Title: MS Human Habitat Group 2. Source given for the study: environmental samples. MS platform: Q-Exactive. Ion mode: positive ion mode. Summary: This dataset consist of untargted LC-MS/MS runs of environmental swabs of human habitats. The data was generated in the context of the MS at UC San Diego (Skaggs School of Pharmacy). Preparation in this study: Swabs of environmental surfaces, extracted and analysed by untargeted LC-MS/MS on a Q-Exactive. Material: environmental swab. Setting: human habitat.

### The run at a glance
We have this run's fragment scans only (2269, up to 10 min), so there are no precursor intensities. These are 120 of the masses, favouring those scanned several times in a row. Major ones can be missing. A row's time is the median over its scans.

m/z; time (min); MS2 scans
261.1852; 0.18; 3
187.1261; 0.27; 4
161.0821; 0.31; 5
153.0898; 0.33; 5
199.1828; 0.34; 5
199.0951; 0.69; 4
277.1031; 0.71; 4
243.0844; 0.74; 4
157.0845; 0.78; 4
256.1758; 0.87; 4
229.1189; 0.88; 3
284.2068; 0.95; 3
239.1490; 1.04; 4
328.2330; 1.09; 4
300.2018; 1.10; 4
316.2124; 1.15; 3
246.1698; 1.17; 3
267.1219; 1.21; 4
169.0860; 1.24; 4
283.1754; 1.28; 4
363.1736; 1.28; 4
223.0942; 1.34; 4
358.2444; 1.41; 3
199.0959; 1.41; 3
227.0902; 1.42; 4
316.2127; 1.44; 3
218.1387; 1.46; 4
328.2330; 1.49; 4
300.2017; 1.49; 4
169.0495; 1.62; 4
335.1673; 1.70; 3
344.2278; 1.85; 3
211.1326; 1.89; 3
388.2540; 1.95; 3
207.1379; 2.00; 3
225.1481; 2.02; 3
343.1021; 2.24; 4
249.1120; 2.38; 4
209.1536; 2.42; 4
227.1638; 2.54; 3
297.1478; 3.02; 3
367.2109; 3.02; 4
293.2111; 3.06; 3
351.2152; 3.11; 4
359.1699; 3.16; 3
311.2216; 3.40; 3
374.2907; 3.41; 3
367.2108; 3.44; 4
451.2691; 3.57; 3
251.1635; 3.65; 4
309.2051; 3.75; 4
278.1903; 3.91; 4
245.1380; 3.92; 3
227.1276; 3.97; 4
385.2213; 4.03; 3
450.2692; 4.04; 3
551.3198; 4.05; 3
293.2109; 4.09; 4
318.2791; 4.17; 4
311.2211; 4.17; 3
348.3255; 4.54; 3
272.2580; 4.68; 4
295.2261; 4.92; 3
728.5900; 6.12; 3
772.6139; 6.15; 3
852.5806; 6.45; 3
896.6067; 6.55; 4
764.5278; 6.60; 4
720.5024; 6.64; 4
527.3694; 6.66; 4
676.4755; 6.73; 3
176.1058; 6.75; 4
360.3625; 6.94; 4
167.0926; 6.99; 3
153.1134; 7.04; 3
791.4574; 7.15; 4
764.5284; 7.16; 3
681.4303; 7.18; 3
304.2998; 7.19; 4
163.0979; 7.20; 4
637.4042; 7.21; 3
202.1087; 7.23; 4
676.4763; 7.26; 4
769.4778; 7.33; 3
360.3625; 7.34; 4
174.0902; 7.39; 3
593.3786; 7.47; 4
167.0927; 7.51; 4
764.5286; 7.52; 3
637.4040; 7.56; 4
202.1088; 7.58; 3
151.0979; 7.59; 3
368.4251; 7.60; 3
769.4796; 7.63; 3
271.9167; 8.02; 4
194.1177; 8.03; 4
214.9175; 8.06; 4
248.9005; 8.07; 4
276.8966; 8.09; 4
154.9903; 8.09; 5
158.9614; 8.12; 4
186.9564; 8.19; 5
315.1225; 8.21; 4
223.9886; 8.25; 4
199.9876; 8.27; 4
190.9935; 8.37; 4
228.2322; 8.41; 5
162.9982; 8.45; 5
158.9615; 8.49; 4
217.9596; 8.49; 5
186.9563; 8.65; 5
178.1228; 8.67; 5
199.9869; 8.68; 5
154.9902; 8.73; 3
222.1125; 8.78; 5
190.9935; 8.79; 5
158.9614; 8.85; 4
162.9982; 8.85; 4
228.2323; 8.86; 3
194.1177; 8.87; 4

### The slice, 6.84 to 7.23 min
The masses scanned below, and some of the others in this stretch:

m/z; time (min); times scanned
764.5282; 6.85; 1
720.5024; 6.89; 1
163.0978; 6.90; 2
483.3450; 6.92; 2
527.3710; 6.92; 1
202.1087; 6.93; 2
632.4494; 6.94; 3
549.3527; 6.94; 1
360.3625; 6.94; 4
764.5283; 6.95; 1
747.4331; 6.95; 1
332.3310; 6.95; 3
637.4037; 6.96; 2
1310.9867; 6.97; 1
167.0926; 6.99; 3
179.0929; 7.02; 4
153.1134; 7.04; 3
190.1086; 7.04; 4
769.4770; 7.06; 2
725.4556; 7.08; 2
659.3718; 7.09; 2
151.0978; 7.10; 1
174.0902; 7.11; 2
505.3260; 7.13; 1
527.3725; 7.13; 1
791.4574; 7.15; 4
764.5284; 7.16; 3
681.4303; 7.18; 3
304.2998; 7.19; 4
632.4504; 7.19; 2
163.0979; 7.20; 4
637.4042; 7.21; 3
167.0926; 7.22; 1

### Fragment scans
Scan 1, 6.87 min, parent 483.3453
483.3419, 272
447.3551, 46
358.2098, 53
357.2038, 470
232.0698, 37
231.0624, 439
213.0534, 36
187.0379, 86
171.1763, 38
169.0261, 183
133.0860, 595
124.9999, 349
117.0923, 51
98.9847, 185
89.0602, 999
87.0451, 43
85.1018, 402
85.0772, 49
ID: Best ion formula, uncertain: C24H52O7P+. Estimated probability 0.71.
Fragment ions: 85.1018 = C6H13+; 87.0451 = C4H7O2+; 98.9847 = H4O4P+; 124.9999 = C2H6O4P+; 169.0261 = C4H10O5P+; 187.0379 = C4H12O6P+; 231.0624 = C6H16O7P+; 357.2038 = C15H34O7P+ (loss of C9H18); 483.3419 = C24H52O7P+ precursor
Ranked candidates for C24H51O7P [M+H]+: 20% 2-[2-(2-octadecoxyethoxy)ethoxy]ethyl dihydrogen phosphate, CCCCCCCCCCCCCCCCCCOCCOCCOCCOP(=O)(O)O; 4% CCCCCCCCCCCCCCCCCCOCC(COCCOP(=O)(O)O)OC; 76% none of these

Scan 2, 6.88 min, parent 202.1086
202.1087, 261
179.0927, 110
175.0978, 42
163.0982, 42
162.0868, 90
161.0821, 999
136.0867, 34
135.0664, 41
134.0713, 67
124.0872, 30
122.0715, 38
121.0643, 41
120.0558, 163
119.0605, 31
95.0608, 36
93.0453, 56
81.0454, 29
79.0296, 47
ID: Composition C10H12N5+; not identified further. Estimated probability 0.99.
Fragment ions: 79.0296 = C4H3N2+ (loss of C6H9N3); 93.0453 = C5H5N2+ (loss of C5H7N3); 120.0558 = C6H6N3+ (loss of C4H6N2); 134.0713 = C7H8N3+ (loss of C3H4N2); 135.0664 = C6H7N4+ (loss of C4H5N); 161.0821 = C8H9N4+ (loss of C2H3N); 163.0982 = C8H11N4+ (loss of C2HN); 175.0978 = C9H11N4+ (loss of HCN); 202.1087 = C10H12N5+ precursor

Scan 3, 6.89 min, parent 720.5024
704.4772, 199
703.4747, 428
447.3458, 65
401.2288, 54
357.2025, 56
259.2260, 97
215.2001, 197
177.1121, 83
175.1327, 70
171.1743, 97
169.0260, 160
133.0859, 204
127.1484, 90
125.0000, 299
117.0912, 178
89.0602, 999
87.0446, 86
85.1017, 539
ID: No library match. Formula candidates: C39H71NNaO9+, score 0.14. Precursor loses NH3 to 703.4747. Fragments with one fitting formula: 127.1484 C9H19+, 117.0912 C6H13O2+, 89.0602 C4H9O2+, 87.0446 C4H7O2+, 85.1017 C6H13+. Commonly read as 89.0602 (polyethylene glycol unit), though other structures fit.

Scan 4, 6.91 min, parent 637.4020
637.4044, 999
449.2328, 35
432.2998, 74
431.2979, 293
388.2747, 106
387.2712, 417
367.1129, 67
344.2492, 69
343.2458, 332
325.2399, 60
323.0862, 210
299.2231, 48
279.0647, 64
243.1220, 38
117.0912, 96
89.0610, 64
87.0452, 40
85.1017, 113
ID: Best ion formula, uncertain: C30H63NaO10P+. Estimated probability 0.61.
Fragment ions: 85.1017 = C6H13+; 117.0912 = C6H13O2+; 243.1220 = C12H19O5+; 299.2231 = C17H31O4+; 343.2458 = C17H36NaO5+; 367.1129 = C12H25NaO9P+; 387.2712 = C19H40NaO6+; 431.2979 = C21H44NaO7+; 637.4044 = C30H63NaO10P+ precursor
Ranked candidates for C30H63O10P [M+Na]+: 15% CCCCCCCCCCCCCCCCCCOCCOCCOCCOCCOCCOCCOP(=O)(O)O (in silico); 85% none of these

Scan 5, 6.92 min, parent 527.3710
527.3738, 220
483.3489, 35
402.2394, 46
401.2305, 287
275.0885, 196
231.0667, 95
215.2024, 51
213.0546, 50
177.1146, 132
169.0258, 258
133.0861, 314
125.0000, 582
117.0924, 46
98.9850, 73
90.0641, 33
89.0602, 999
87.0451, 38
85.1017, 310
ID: Tentatively bis[2-(2-nonoxyethoxy)ethyl] hydrogen phosphate, CCCCCCCCCOCCOCCOP(=O)(O)OCCOCCOCCCCCCCCC or a related isomer (C26H55O8P, [M+H]+). Estimated probability 0.51. Likely class: Organic phosphoric acids and derivatives.
Fragment ions: 85.1017 = C6H13+; 89.0602 = C4H9O2+; 98.9850 = H4O4P+; 125.0000 = C2H6O4P+; 169.0258 = C4H10O5P+; 275.0885 = C8H20O8P+; 401.2305 = C17H38O8P+ (loss of C9H18); 527.3738 = C26H56O8P+ precursor
Ranked candidates for C26H55O8P [M+H]+: 35% bis[2-(2-nonoxyethoxy)ethyl] hydrogen phosphate, CCCCCCCCCOCCOCCOP(=O)(O)OCCOCCOCCCCCCCCC; 11% CCCCCCCCCCCCCCCCCCOCCOCCOCCOCCOP(=O)(O)O; 54% none of these

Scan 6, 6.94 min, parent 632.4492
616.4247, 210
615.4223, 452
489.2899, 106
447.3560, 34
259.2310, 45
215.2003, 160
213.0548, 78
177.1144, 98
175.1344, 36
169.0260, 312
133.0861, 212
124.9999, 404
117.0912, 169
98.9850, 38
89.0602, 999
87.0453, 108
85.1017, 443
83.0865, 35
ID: C30H67NO10P+; most likely C30H63O10P as [M+NH4]+. No structure assigned. Estimated probability 0.92. Likely class: Organic phosphoric acids and derivatives.
Fragment ions: 85.1017 = C6H13+; 89.0602 = C4H9O2+; 117.0912 = C6H13O2+; 124.9999 = C2H6O4P+; 169.0260 = C4H10O5P+; 215.2003 = C13H27O2+; 615.4223 = C30H64O10P+ (loss of NH3)

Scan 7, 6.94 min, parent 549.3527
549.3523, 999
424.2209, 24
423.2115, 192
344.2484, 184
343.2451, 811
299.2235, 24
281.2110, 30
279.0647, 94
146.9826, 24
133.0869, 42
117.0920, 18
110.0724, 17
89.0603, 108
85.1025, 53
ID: Comes out with scan 5, and the two masses fit one molecule, C26H55O8P, as [M+H]+ there and [M+Na]+ here. Tentatively bis[2-(2-nonoxyethoxy)ethyl] hydrogen phosphate, CCCCCCCCCOCCOCCOP(=O)(O)OCCOCCOCCCCCCCCC or a related isomer (C26H55O8P, [M+Na]+). Another ion of the same compound would help confirm this. Estimated probability 0.50.
Fragment ions: 89.0603 = C4H9O2+; 343.2451 = C17H36NaO5+; 423.2115 = C17H37NaO8P+ (loss of C9H18); 549.3523 = C26H55NaO8P+ precursor

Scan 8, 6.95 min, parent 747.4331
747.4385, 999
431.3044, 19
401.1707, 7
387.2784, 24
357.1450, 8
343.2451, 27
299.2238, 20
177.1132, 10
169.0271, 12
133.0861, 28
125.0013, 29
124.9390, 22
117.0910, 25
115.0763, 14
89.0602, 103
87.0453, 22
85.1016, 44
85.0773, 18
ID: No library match. No formula scored well. Fragments with one fitting formula: 115.0763 C6H11O2+, 89.0602 C4H9O2+, 85.1016 C6H13+. Commonly read as 89.0602 (polyethylene glycol unit), though other structures fit.

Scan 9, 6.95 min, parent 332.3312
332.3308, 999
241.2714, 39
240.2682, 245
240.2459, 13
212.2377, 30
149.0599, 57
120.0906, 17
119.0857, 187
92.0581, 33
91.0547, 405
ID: Composition C23H42N+; not identified further. Estimated probability 1.00.
Fragment ions: 91.0547 = C7H7+; 119.0857 = C9H11+; 212.2377 = C14H30N+ (loss of C9H12); 240.2682 = C16H34N+ (loss of C7H8); 332.3308 = C23H42N+ precursor

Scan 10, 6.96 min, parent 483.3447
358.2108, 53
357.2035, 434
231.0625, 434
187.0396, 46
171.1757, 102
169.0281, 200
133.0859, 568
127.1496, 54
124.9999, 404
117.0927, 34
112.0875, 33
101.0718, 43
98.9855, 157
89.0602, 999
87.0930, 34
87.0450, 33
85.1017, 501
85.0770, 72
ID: C24H52O7P+; most likely C24H51O7P as [M+H]+. No structure assigned. Estimated probability 0.72.
Fragment ions: 85.1017 = C6H13+; 124.9999 = C2H6O4P+; 231.0625 = C6H16O7P+; 357.2035 = C15H34O7P+ (loss of C9H18)
Ranked candidates for C24H51O7P [M+H]+: 35% 2-[2-(2-octadecoxyethoxy)ethoxy]ethyl dihydrogen phosphate, CCCCCCCCCCCCCCCCCCOCCOCCOCCOP(=O)(O)O; 65% none of these

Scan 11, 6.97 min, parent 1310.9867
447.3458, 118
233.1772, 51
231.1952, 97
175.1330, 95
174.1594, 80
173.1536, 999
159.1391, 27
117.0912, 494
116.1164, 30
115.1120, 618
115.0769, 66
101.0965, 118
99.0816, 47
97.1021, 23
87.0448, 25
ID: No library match. No formula scored well. Fragments with one fitting formula: 117.0912 C6H13O2+, 115.1120 C7H15O+, 101.0965 C6H13O+.

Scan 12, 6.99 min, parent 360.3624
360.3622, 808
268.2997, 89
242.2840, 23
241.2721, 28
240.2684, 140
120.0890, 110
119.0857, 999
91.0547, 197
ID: Composition C25H46N+; not identified further. Estimated probability 0.99. Likely class: Benzene and substituted derivatives.
Fragment ions: 91.0547 = C7H7+; 119.0857 = C9H11+; 240.2684 = C16H34N+ (loss of C9H12); 268.2997 = C18H38N+ (loss of C7H8); 360.3622 = C25H46N+ precursor

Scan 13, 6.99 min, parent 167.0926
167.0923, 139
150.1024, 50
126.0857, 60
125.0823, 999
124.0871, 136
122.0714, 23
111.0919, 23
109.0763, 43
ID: Composition C7H11N4O+; not identified further. Estimated probability 0.98. Likely class: Organonitrogen compounds.
Fragment ions: 109.0763 = C6H9N2+ (loss of CH2N2O); 124.0871 = C6H10N3+ (loss of HNCO); 125.0823 = C5H9N4+ (loss of C2H2O); 167.0923 = C7H11N4O+ precursor

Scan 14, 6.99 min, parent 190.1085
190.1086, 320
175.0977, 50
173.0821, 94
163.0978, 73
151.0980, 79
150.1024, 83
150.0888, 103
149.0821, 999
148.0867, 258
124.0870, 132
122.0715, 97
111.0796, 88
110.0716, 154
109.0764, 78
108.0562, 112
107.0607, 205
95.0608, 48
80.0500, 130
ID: Composition C9H12N5+; not identified further. Estimated probability 0.97.
Fragment ions: 80.0500 = C5H6N+ (loss of C4H6N4); 95.0608 = C5H7N2+ (loss of C4H5N3); 107.0607 = C6H7N2+ (loss of C3H5N3); 108.0562 = C5H6N3+ (loss of C4H6N2); 109.0764 = C6H9N2+ (loss of C3H3N3); 110.0716 = C5H8N3+ (loss of C4H4N2); 122.0715 = C6H8N3+ (loss of C3H4N2); 124.0870 = C6H10N3+ (loss of C3H2N2); 148.0867 = C8H10N3+ (loss of CH2N2); 149.0821 = C7H9N4+ (loss of C2H3N); 150.1024 = C8H12N3+ (loss of CN2); 151.0980 = C7H11N4+ (loss of C2HN); 163.0978 = C8H11N4+ (loss of HCN); 173.0821 = C9H9N4+ (loss of NH3); 190.1086 = C9H12N5+ precursor

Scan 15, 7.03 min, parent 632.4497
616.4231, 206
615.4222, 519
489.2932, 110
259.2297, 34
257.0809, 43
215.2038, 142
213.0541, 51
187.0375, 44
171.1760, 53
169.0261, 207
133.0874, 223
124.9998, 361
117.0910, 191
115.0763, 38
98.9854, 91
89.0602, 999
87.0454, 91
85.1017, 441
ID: C30H67NO10P+; most likely C30H63O10P as [M+NH4]+. No structure assigned. Estimated probability 0.92. Likely class: Organic phosphoric acids and derivatives.
Fragment ions: 85.1017 = C6H13+; 89.0602 = C4H9O2+; 117.0910 = C6H13O2+; 124.9998 = C2H6O4P+; 169.0261 = C4H10O5P+; 187.0375 = C4H12O6P+; 615.4222 = C30H64O10P+ (loss of NH3)

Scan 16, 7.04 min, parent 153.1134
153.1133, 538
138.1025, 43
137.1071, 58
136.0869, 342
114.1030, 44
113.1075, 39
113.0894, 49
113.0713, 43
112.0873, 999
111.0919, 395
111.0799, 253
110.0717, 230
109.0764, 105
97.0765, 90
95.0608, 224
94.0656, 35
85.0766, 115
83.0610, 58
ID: Composition C7H13N4+; not identified further. Estimated probability 1.00.
Fragment ions: 83.0610 = C4H7N2+ (loss of C3H6N2); 85.0766 = C4H9N2+ (loss of C3H4N2); 95.0608 = C5H7N2+ (loss of C2H6N2); 97.0765 = C5H9N2+ (loss of C2H4N2); 109.0764 = C6H9N2+ (loss of CH4N2); 110.0717 = C5H8N3+ (loss of C2H5N); 111.0919 = C6H11N2+ (loss of CH2N2); 112.0873 = C5H10N3+ (loss of C2H3N); 114.1030 = C5H12N3+ (loss of C2HN); 136.0869 = C7H10N3+ (loss of NH3); 153.1133 = C7H13N4+ precursor

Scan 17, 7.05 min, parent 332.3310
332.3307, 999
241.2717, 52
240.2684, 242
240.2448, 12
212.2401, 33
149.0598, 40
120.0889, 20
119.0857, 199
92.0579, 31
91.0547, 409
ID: Composition C23H42N+; not identified further. Estimated probability 1.00.
Fragment ions: 91.0547 = C7H7+; 119.0857 = C9H11+; 240.2684 = C16H34N+ (loss of C7H8); 332.3307 = C23H42N+ precursor

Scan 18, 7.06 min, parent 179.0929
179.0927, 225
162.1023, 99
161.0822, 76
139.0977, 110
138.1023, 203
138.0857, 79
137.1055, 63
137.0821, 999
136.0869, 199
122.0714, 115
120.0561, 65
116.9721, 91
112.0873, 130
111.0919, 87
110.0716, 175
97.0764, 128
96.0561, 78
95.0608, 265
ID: Composition C8H11N4O+; not identified further. Estimated probability 0.96.
Fragment ions: 95.0608 = C5H7N2+ (loss of C3H4N2O); 96.0561 = C4H6N3+ (loss of C4H5NO); 97.0764 = C5H9N2+ (loss of C3H2N2O); 110.0716 = C5H8N3+ (loss of C3H3NO); 111.0919 = C6H11N2+ (loss of C2N2O); 112.0873 = C5H10N3+ (loss of C3HNO); 120.0561 = C6H6N3+ (loss of C2H5NO); 122.0714 = C6H8N3+ (loss of C2H3NO); 136.0869 = C7H10N3+ (loss of HNCO); 137.0821 = C6H9N4+ (loss of C2H2O); 161.0822 = C8H9N4+ (loss of H2O); 179.0927 = C8H11N4O+ precursor

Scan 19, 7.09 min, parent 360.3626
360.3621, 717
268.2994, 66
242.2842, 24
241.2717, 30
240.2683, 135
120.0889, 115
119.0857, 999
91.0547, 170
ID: Composition C25H46N+; not identified further. Estimated probability 0.99.
Fragment ions: 91.0547 = C7H7+; 119.0857 = C9H11+; 240.2683 = C16H34N+ (loss of C9H12); 268.2994 = C18H38N+ (loss of C7H8); 360.3621 = C25H46N+ precursor

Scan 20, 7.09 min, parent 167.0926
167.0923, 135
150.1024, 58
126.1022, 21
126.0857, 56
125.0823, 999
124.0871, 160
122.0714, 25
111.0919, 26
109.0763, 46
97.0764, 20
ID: Composition C7H11N4O+; not identified further. Estimated probability 0.98.
Fragment ions: 109.0763 = C6H9N2+ (loss of CH2N2O); 124.0871 = C6H10N3+ (loss of HNCO); 125.0823 = C5H9N4+ (loss of C2H2O); 167.0923 = C7H11N4O+ precursor

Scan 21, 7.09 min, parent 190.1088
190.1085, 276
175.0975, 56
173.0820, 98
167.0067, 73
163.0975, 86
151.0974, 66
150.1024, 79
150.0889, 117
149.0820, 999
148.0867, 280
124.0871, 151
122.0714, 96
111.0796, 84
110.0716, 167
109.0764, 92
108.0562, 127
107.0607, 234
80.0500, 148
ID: Composition C9H12N5+; not identified further. Estimated probability 0.97.
Fragment ions: 80.0500 = C5H6N+ (loss of C4H6N4); 107.0607 = C6H7N2+ (loss of C3H5N3); 108.0562 = C5H6N3+ (loss of C4H6N2); 109.0764 = C6H9N2+ (loss of C3H3N3); 110.0716 = C5H8N3+ (loss of C4H4N2); 122.0714 = C6H8N3+ (loss of C3H4N2); 124.0871 = C6H10N3+ (loss of C3H2N2); 148.0867 = C8H10N3+ (loss of CH2N2); 149.0820 = C7H9N4+ (loss of C2H3N); 150.1024 = C8H12N3+ (loss of CN2); 151.0974 = C7H11N4+ (loss of C2HN); 163.0975 = C8H11N4+ (loss of HCN); 173.0820 = C9H9N4+ (loss of NH3); 190.1085 = C9H12N5+ precursor

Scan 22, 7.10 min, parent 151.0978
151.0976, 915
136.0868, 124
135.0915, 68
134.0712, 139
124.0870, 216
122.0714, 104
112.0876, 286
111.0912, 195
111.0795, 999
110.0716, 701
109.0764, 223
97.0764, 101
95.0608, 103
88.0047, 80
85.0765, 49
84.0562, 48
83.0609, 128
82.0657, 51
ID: Composition C7H11N4+; not identified further. Estimated probability 0.99.
Fragment ions: 82.0657 = C5H8N+ (loss of C2H3N3); 83.0609 = C4H7N2+ (loss of C3H4N2); 84.0562 = C3H6N3+ (loss of C4H5N); 85.0765 = C4H9N2+ (loss of C3H2N2); 95.0608 = C5H7N2+ (loss of C2H4N2); 97.0764 = C5H9N2+ (loss of C2H2N2); 109.0764 = C6H9N2+ (loss of CH2N2); 110.0716 = C5H8N3+ (loss of C2H3N); 111.0912 = C6H11N2+ (loss of CN2); 112.0876 = C5H10N3+ (loss of C2HN); 122.0714 = C6H8N3+ (loss of CH3N); 124.0870 = C6H10N3+ (loss of HCN); 134.0712 = C7H8N3+ (loss of NH3); 151.0976 = C7H11N4+ precursor

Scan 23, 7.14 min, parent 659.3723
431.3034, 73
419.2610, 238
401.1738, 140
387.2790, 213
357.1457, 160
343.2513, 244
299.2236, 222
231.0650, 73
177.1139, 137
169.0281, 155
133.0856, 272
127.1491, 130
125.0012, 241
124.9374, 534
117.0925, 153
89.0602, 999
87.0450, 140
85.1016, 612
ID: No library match. No formula scored well. Fragments with one fitting formula: 127.1491 C9H19+, 89.0602 C4H9O2+, 87.0450 C4H7O2+, 85.1016 C6H13+. Commonly read as 89.0602 (polyethylene glycol unit), though other structures fit.

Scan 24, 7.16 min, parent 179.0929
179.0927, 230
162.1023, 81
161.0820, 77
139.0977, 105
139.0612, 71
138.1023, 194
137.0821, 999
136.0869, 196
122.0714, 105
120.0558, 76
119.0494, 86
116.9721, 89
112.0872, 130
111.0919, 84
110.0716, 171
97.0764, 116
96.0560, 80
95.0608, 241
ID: Composition C8H11N4O+; not identified further. Estimated probability 0.96.
Fragment ions: 95.0608 = C5H7N2+ (loss of C3H4N2O); 96.0560 = C4H6N3+ (loss of C4H5NO); 97.0764 = C5H9N2+ (loss of C3H2N2O); 110.0716 = C5H8N3+ (loss of C3H3NO); 111.0919 = C6H11N2+ (loss of C2N2O); 112.0872 = C5H10N3+ (loss of C3HNO); 120.0558 = C6H6N3+ (loss of C2H5NO); 122.0714 = C6H8N3+ (loss of C2H3NO); 136.0869 = C7H10N3+ (loss of HNCO); 137.0821 = C6H9N4+ (loss of C2H2O); 139.0612 = C5H7N4O+ (loss of C3H4); 161.0820 = C8H9N4+ (loss of H2O); 179.0927 = C8H11N4O+ precursor

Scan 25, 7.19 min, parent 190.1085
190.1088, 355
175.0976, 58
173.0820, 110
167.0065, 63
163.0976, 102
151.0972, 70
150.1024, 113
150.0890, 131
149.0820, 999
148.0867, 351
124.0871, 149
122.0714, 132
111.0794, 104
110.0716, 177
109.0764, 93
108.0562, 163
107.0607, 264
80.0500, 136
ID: Composition C9H12N5+; not identified further. Estimated probability 0.97.
Fragment ions: 80.0500 = C5H6N+ (loss of C4H6N4); 107.0607 = C6H7N2+ (loss of C3H5N3); 108.0562 = C5H6N3+ (loss of C4H6N2); 109.0764 = C6H9N2+ (loss of C3H3N3); 110.0716 = C5H8N3+ (loss of C4H4N2); 122.0714 = C6H8N3+ (loss of C3H4N2); 124.0871 = C6H10N3+ (loss of C3H2N2); 148.0867 = C8H10N3+ (loss of CH2N2); 149.0820 = C7H9N4+ (loss of C2H3N); 150.1024 = C8H12N3+ (loss of CN2); 151.0972 = C7H11N4+ (loss of C2HN); 163.0976 = C8H11N4+ (loss of HCN); 173.0820 = C9H9N4+ (loss of NH3); 190.1088 = C9H12N5+ precursor

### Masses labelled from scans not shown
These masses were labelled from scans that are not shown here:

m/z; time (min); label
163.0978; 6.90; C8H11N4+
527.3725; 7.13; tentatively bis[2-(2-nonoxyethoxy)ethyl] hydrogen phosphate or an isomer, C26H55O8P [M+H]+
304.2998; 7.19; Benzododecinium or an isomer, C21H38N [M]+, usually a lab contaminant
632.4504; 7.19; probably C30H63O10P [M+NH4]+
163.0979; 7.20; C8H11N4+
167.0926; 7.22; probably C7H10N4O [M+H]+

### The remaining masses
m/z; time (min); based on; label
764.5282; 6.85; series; probably an ethoxylated polymer, in a series with steps of C2H4O
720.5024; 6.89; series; probably an ethoxylated polymer, in a series with steps of C2H4O
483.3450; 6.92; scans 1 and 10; probably C24H51O7P [M+H]+
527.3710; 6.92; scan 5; tentatively bis[2-(2-nonoxyethoxy)ethyl] hydrogen phosphate or an isomer, C26H55O8P [M+H]+
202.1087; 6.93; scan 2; C10H12N5+
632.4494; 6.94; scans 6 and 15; probably C30H63O10P [M+NH4]+, in a PEG-type series, so probably a contaminant
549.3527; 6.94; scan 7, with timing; probably [M+Na]+ of the molecule that gives 527.3710 (C26H55O8P)
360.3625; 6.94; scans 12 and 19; C25H46N+
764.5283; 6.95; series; probably an ethoxylated polymer, in a series with steps of C2H4O
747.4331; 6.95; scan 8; unknown
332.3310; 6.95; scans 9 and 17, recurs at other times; C23H42N+ (perhaps background, or a peak's tail)
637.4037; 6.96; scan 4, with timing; probably [M+Na]+ of the molecule that gives 632.4494 (C30H63O10P), in a PEG-type series, so probably a contaminant
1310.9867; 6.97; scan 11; unknown
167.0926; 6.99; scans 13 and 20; C7H11N4O+
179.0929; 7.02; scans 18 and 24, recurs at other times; C8H11N4O+ (perhaps background, or a peak's tail)
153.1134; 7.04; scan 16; C7H13N4+
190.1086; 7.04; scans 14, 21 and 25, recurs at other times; C9H12N5+ (perhaps background, or a peak's tail)
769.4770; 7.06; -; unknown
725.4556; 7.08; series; probably an ethoxylated polymer, in a series with steps of C2H4O
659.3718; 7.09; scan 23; unknown
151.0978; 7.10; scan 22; C7H11N4+
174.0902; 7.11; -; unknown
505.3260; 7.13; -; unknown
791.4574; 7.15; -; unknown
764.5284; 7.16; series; probably an ethoxylated polymer, in a series with steps of C2H4O
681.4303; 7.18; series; probably an ethoxylated polymer, in a series with steps of C2H4O
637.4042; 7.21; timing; probably [M+Na]+ of the molecule that gives 632.4504 (C30H63O10P)

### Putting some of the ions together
- At 6.92 min, 2 masses probably come from one molecule, tentatively bis[2-(2-nonoxyethoxy)ethyl] hydrogen phosphate or an isomer (C26H55O8P): 527.3710 [M+H]+ and 549.3527 [M+Na]+.
- At 6.94 min, 2 masses probably come from one molecule, C30H63O10P, in a PEG-type series, so probably a contaminant: 632.4494 [M+NH4]+ and 637.4037 [M+Na]+.
- At 7.19 min, 2 masses probably come from one molecule, C30H63O10P: 632.4504 [M+NH4]+ and 637.4042 [M+Na]+.